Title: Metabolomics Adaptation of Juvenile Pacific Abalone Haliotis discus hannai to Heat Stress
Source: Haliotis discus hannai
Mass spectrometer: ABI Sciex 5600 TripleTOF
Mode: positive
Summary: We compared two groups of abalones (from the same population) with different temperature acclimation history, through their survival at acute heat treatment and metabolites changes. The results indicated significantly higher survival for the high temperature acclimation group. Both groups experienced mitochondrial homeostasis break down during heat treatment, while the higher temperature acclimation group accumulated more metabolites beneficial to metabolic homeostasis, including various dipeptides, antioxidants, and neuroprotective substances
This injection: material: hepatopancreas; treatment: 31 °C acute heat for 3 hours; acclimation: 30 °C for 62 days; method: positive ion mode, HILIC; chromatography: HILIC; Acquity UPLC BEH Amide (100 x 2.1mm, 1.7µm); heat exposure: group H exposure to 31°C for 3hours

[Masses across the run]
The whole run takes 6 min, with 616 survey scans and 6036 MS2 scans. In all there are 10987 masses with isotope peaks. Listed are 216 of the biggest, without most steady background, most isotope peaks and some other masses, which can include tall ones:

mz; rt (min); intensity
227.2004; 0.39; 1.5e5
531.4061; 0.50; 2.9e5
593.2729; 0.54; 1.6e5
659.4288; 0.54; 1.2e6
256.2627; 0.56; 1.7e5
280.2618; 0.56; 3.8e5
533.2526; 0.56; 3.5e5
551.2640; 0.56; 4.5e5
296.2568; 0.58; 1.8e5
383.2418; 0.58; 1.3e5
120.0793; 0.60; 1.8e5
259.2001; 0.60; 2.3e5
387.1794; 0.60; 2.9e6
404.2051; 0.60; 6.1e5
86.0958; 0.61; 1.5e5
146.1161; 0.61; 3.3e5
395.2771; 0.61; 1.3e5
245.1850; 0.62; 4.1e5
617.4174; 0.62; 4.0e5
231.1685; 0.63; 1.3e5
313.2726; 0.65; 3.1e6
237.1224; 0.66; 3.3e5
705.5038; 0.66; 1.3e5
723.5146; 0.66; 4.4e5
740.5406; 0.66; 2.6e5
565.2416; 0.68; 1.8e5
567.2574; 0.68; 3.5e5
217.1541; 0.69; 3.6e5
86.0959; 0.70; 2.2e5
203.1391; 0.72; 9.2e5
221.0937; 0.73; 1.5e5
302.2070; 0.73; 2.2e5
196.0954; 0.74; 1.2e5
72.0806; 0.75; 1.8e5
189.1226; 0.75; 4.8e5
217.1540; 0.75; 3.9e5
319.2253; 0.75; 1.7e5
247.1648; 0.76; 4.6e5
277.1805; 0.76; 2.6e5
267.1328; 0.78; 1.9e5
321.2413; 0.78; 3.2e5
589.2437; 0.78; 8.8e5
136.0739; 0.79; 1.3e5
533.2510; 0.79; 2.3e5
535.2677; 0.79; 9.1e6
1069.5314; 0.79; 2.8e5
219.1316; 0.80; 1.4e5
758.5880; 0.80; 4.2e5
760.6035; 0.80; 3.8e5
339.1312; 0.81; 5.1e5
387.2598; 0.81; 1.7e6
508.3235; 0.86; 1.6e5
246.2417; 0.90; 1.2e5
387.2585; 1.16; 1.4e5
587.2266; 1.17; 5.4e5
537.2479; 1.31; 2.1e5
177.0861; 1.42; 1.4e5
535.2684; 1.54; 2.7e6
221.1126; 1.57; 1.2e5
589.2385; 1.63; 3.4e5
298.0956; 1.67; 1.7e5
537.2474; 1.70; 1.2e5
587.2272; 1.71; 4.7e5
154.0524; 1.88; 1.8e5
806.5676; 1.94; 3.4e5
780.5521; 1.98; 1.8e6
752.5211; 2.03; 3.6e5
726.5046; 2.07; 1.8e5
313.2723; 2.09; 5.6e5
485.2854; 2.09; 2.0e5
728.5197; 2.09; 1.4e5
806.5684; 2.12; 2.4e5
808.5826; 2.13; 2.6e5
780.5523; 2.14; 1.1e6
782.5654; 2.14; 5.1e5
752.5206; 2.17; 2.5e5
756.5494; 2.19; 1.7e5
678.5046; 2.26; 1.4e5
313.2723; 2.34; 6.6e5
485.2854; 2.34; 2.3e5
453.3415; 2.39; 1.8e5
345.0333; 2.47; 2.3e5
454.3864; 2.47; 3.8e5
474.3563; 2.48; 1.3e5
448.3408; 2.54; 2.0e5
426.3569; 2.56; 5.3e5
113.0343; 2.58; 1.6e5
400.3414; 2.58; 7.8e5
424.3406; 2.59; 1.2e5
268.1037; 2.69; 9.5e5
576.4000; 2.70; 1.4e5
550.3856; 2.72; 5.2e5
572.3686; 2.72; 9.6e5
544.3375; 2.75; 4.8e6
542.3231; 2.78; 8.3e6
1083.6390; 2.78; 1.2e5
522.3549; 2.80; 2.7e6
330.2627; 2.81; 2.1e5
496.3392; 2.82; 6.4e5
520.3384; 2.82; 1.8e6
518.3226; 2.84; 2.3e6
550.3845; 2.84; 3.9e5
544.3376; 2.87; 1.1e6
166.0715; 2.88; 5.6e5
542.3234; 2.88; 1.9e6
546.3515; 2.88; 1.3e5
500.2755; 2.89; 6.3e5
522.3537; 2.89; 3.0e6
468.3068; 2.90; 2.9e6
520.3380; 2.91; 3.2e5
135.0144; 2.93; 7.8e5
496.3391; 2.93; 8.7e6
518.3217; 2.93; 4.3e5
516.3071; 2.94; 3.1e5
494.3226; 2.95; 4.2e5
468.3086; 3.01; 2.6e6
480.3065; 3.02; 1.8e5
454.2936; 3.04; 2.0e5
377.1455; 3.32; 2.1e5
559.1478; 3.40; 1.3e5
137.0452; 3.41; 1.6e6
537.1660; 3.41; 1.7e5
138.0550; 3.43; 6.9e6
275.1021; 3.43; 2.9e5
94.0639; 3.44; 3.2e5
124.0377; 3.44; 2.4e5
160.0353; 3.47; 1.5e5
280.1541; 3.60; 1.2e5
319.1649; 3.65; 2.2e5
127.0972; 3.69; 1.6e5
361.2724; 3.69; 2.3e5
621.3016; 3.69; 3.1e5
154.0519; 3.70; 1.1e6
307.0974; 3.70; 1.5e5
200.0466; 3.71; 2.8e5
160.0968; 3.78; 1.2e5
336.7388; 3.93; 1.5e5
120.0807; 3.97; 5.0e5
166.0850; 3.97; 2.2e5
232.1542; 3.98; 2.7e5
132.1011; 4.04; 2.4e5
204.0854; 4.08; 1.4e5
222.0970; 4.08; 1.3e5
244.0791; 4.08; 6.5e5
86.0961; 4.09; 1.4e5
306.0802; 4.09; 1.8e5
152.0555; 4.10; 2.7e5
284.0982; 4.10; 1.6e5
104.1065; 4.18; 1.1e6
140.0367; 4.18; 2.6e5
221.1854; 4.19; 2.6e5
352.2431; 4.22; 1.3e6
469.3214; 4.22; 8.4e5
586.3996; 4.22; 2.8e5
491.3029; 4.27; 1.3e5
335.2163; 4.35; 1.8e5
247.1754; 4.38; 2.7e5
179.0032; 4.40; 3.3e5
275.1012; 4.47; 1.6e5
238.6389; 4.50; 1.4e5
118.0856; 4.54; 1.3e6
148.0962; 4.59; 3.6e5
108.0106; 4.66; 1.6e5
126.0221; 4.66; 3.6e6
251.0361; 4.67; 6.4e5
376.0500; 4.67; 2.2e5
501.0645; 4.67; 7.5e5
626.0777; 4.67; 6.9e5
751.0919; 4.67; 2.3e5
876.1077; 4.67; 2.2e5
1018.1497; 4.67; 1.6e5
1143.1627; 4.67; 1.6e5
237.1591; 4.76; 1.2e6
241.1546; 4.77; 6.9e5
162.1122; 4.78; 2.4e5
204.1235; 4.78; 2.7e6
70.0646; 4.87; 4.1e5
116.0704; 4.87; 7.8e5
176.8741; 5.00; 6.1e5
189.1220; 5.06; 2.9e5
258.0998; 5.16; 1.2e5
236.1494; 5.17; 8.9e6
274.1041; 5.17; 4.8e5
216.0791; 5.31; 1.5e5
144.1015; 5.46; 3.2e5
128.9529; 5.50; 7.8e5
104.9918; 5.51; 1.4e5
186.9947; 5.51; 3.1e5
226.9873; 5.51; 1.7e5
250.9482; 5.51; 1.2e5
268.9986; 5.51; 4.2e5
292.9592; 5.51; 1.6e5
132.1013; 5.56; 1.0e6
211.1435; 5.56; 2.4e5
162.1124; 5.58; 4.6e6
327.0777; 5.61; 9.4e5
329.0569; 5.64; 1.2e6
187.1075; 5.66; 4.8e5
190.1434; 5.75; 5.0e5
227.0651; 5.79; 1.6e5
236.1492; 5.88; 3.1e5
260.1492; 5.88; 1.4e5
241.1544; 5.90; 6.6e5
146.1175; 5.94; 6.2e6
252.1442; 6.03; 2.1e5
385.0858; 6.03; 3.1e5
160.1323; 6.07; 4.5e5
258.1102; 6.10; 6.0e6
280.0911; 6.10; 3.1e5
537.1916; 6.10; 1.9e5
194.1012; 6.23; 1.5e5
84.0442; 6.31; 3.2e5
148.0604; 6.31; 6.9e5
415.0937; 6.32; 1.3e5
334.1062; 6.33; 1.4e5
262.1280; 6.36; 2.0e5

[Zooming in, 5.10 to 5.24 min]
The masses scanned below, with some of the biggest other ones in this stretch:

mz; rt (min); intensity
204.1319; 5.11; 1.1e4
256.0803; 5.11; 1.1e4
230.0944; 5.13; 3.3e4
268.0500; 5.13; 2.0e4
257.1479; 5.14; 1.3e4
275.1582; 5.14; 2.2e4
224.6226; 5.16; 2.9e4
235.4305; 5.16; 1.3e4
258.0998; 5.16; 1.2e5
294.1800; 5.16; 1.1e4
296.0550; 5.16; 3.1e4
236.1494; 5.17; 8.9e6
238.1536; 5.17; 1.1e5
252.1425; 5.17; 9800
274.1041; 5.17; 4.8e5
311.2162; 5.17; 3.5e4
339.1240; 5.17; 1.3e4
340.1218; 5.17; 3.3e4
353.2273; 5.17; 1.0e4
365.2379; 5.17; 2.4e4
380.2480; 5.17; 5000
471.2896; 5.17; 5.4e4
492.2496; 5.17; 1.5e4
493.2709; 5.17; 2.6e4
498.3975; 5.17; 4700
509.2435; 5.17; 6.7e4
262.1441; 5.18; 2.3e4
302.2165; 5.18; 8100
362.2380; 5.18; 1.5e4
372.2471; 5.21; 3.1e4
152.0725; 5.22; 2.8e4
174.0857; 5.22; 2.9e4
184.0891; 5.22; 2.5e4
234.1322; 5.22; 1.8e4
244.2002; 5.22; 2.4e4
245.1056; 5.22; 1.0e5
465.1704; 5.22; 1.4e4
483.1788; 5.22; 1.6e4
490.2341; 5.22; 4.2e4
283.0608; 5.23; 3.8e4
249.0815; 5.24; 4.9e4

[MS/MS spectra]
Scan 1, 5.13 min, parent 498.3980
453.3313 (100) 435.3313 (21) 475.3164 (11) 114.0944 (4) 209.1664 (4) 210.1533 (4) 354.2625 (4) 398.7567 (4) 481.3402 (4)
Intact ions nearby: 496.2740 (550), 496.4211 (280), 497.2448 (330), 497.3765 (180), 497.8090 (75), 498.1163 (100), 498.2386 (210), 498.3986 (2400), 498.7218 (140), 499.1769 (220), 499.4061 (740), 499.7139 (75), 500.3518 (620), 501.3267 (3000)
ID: Ion formula probably C25H56NO8+. The call may need more than this one scan.

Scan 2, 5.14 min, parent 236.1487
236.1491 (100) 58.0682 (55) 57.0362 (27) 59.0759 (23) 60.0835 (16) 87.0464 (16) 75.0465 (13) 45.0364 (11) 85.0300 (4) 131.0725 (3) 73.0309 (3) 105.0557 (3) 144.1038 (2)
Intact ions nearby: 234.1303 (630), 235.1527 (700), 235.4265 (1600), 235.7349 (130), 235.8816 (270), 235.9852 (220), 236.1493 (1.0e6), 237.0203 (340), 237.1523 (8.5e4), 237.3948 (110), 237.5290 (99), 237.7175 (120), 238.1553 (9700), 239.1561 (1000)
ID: The ion is C10H22NO5+. This ion alone may not settle the call. Some main peaks are unassigned, so the spectrum may be mixed.

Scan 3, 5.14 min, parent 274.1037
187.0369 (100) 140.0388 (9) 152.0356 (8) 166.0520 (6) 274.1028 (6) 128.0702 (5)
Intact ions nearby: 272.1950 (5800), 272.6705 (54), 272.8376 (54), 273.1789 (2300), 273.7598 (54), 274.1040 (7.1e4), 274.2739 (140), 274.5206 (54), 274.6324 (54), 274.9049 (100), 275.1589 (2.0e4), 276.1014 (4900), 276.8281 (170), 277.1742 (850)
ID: Elutes with scan 2, and the two masses fit one molecule, C10H21NO5, as [M+H]+ there and [M+K]+ here. [M+K]+ of C10H21NO5, probably C[N+](C)(C)C(CCOCC(O)CO)C(=O)[O-]. This ion alone may not settle the call.
Peak formulas, by exact mass: 187.0369: C6H12KO4+; 128.0702: C6H10NO2+

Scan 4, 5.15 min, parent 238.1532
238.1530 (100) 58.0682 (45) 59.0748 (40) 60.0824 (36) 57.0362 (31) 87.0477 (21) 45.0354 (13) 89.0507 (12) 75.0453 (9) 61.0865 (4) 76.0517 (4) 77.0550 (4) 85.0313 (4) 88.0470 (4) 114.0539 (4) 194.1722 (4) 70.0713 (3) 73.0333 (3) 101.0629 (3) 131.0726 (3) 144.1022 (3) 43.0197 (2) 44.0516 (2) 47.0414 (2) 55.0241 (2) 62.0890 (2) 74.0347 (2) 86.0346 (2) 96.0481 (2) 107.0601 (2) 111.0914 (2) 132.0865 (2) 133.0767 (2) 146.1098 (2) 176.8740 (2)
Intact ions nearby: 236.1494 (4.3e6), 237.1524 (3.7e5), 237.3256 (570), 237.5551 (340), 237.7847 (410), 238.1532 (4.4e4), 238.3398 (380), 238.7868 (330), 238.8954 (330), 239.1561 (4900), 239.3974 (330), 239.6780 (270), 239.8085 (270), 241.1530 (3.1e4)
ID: Small ions: 75.0453 C3H7O2+, 60.0824 C3H10N+. Formula: undetermined. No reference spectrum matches.

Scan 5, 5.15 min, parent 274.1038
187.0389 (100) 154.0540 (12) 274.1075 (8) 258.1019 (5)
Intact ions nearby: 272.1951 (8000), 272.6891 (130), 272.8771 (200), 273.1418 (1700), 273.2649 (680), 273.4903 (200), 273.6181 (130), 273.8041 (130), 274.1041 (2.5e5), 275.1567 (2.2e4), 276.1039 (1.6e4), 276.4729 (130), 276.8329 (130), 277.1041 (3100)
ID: Comes out with scan 2, and together they fit one molecule, C10H21NO5, as [M+H]+ there and [M+K]+ here. [M+K]+ of C10H21NO5, probably C[N+](C)(C)C(CCOCC(O)CO)C(=O)[O-]. This ion alone may not settle the call.
Peak formulas, by exact mass: 274.1075: C10H21KNO5+ precursor; 187.0389: C6H12KO4+

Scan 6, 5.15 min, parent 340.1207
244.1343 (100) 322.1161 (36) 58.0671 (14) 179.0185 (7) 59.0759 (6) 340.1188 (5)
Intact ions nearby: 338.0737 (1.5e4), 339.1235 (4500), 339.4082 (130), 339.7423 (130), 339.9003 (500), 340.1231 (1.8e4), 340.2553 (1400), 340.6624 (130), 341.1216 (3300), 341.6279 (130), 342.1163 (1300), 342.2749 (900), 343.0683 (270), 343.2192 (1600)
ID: Small ions: 58.0671 C3H8N+. Tentative formulas, best first: C16H22NO5S+ 0.42. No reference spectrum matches.

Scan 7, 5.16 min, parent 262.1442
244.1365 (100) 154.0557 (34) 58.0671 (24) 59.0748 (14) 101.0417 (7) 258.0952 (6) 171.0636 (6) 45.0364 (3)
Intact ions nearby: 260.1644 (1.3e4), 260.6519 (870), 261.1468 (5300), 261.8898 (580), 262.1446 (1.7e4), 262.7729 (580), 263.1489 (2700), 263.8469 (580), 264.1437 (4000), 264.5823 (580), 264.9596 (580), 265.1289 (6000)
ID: Ion formula probably C15H20NO3+.
Peak formulas, by exact mass: 244.1365: C15H18NO2+; 58.0671: C3H8N+

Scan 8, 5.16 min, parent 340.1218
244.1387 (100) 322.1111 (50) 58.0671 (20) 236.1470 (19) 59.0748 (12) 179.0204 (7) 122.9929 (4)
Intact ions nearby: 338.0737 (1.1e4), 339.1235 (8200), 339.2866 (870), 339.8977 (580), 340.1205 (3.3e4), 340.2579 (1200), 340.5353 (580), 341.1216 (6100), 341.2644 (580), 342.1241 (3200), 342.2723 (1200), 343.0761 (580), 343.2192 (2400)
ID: Small ions: 58.0671 C3H8N+. Tentative formulas, best first: C16H22NO5S+ 0.16. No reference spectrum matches.

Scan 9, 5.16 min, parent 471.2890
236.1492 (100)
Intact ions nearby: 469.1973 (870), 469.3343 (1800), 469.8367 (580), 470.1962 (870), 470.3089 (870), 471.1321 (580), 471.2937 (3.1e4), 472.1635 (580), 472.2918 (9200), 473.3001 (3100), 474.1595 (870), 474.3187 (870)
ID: Comes out with scan 3, and the two masses fit one molecule, C10H21NO5, as [M+K]+ there and [2M+H]+ here. [2M+H]+ of C10H21NO5; best candidate, uncertain: C[N+](C)(C)C(CCOCC(O)CO)C(=O)[O-]. This ion alone may not settle the call.
Peak formulas, by exact mass: 236.1492: C10H22NO5+

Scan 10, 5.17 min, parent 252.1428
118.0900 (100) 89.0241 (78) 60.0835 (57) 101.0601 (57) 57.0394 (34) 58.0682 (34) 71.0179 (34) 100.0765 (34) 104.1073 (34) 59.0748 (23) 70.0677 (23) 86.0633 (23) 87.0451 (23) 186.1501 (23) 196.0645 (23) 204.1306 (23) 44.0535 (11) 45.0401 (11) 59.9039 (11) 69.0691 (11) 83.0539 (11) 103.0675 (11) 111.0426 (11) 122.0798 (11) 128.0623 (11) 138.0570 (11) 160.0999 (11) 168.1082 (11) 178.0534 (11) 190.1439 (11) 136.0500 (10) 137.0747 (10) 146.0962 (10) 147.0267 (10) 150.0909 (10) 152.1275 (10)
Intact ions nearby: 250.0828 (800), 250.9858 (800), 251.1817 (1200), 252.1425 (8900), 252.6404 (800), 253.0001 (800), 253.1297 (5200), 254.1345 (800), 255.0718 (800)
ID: Small ions: 104.1073 C5H14NO+, 89.0241 C3H5O3+, 87.0451 C4H7O2+, 69.0691 C5H9+. Often a marker: 104.1073 (choline); isomers are possible. Formula: undetermined. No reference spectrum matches.

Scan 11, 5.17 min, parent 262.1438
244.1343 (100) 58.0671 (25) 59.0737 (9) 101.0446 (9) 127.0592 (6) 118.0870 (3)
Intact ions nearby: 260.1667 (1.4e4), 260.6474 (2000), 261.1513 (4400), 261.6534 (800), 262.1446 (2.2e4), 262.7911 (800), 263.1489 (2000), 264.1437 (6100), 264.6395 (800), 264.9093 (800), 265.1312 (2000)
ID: Ion formula probably C15H20NO3+.
Peak formulas, by exact mass: 244.1343: C15H18NO2+; 58.0671: C3H8N+

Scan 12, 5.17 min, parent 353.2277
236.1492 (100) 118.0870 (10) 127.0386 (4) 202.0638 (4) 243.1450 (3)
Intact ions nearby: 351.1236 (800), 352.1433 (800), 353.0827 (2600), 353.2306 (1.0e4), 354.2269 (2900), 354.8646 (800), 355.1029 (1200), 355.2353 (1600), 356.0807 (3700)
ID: Small ions: 118.0870 C5H12NO2+. Tentative formulas, best first: C15H33N2O7+ 0.08. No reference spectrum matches.

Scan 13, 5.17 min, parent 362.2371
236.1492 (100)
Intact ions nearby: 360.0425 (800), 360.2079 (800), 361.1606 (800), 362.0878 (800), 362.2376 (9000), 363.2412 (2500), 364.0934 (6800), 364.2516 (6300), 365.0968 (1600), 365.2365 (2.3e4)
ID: Formula: undetermined. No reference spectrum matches.

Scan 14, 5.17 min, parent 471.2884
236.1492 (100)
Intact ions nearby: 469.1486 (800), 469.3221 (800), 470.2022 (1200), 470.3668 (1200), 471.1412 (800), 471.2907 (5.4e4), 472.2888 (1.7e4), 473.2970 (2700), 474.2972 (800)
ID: Appears at about the same time as scan 3, and together they fit one molecule, C10H21NO5, as [M+K]+ there and [2M+H]+ here. [2M+H]+ of C10H21NO5; best candidate, uncertain: C[N+](C)(C)C(CCOCC(O)CO)C(=O)[O-]. This ion alone may not settle the call.
Peak formulas, by exact mass: 236.1492: C10H22NO5+

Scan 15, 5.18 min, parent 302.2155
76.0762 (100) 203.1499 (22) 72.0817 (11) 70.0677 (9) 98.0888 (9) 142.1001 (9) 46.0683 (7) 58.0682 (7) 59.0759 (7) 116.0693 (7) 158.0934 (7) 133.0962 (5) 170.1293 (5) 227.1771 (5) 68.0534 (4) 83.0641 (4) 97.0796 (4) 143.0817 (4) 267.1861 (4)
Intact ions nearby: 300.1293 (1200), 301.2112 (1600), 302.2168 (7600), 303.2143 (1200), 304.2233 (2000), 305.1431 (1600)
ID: Small ions: 76.0762 C3H10NO+, 72.0817 C4H10N+. Formula: undetermined. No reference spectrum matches.

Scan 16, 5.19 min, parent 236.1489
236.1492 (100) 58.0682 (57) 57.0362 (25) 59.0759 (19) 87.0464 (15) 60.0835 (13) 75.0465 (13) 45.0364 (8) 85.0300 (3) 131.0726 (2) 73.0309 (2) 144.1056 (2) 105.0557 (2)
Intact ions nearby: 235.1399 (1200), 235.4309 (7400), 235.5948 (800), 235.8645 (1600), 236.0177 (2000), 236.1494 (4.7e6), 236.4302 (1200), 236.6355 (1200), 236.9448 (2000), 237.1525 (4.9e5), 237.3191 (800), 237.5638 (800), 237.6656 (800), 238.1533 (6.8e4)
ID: Comes out with scan 3, and the two masses fit one molecule, C10H21NO5, as [M+K]+ there and [M+H]+ here. The ion is then C10H22NO5+.

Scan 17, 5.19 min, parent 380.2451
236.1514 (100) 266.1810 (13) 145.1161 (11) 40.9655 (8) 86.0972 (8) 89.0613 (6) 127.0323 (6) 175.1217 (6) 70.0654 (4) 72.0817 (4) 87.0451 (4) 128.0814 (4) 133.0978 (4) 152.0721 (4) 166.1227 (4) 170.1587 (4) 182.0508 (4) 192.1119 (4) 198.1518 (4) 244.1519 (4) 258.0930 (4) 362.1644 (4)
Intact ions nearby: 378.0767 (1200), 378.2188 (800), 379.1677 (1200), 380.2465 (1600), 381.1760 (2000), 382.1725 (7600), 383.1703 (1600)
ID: Small ions: 89.0613 C4H9O2+, 86.0972 C5H12N+. Tentative formulas, best first: C18H38NO5S+ 0.27. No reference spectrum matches.

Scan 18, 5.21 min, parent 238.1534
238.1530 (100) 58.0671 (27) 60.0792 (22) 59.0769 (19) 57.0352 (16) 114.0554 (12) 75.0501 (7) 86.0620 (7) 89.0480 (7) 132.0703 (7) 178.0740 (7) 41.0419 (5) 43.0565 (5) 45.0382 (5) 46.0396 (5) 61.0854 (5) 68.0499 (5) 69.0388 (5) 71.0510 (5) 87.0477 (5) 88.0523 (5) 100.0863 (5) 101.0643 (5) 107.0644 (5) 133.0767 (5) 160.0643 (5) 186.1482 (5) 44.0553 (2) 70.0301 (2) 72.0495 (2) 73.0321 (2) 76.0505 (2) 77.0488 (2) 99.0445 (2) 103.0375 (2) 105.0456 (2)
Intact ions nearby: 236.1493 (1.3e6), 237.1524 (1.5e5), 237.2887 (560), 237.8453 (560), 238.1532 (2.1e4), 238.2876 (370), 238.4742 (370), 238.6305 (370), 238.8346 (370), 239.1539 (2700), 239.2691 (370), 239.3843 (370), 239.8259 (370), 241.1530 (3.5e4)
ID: Small ions: 100.0863 C4H10N3+, 86.0620 C4H8NO+, 71.0510 C4H7O+, 70.0301 C3H4NO+, 58.0671 C3H8N+, 57.0352 C3H5O+. Formula: undetermined. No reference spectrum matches.

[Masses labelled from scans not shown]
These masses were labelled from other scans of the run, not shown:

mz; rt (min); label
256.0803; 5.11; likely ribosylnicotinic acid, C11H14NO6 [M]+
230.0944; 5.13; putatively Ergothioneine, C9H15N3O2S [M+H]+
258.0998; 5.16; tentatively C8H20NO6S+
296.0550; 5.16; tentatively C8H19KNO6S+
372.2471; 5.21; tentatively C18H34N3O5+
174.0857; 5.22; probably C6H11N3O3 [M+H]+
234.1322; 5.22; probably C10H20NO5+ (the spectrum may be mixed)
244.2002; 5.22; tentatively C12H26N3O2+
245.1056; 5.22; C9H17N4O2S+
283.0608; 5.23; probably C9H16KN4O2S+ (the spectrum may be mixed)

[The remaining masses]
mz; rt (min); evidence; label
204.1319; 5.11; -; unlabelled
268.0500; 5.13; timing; probably [M+K]+ of the molecule that gives 230.0944 (putatively Ergothioneine)
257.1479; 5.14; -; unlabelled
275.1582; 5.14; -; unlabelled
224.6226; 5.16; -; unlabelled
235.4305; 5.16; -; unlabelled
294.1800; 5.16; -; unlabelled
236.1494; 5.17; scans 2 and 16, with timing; probably [M+H]+ of the molecule that gives 274.1041 (likely C[N+](C)(C)C(CCOCC(O)CO)C(=O)[O-])
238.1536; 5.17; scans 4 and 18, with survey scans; probably an isotope peak of 236.1494
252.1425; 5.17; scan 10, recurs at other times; unlabelled (perhaps background, or a peak's tail)
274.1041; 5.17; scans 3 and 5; likely C[N+](C)(C)C(CCOCC(O)CO)C(=O)[O-], C10H21NO5 [M+K]+
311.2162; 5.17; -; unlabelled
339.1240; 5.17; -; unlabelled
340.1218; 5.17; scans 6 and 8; unlabelled
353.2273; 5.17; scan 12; unlabelled
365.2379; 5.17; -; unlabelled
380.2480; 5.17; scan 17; unlabelled
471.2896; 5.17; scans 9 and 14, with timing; probably [2M+H]+ of the molecule that gives 274.1041 (likely C[N+](C)(C)C(CCOCC(O)CO)C(=O)[O-])
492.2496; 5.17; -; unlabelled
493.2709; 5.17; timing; probably [2M+Na]+ of the molecule that gives 274.1041 (likely C[N+](C)(C)C(CCOCC(O)CO)C(=O)[O-])
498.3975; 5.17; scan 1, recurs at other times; tentatively C25H56NO8+ (perhaps background, or a peak's tail)
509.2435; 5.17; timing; probably [2M+K]+ of the molecule that gives 274.1041 (likely C[N+](C)(C)C(CCOCC(O)CO)C(=O)[O-])
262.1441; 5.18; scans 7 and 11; tentatively C15H20NO3+
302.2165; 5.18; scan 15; unlabelled
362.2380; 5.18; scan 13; unlabelled
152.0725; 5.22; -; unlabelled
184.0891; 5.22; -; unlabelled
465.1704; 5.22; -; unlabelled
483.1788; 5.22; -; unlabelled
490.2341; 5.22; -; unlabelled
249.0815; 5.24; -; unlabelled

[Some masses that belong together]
- At 5.13 min, 2 masses probably come from one molecule, putatively Ergothioneine (C9H15N3O2S): 230.0944 [M+H]+ and 268.0500 [M+K]+.
- At 5.17 min, 5 masses probably come from one molecule, likely C[N+](C)(C)C(CCOCC(O)CO)C(=O)[O-] (C10H21NO5): 274.1041 [M+K]+, 236.1494 [M+H]+, 471.2896 [2M+H]+, 493.2709 [2M+Na]+ and 509.2435 [2M+K]+.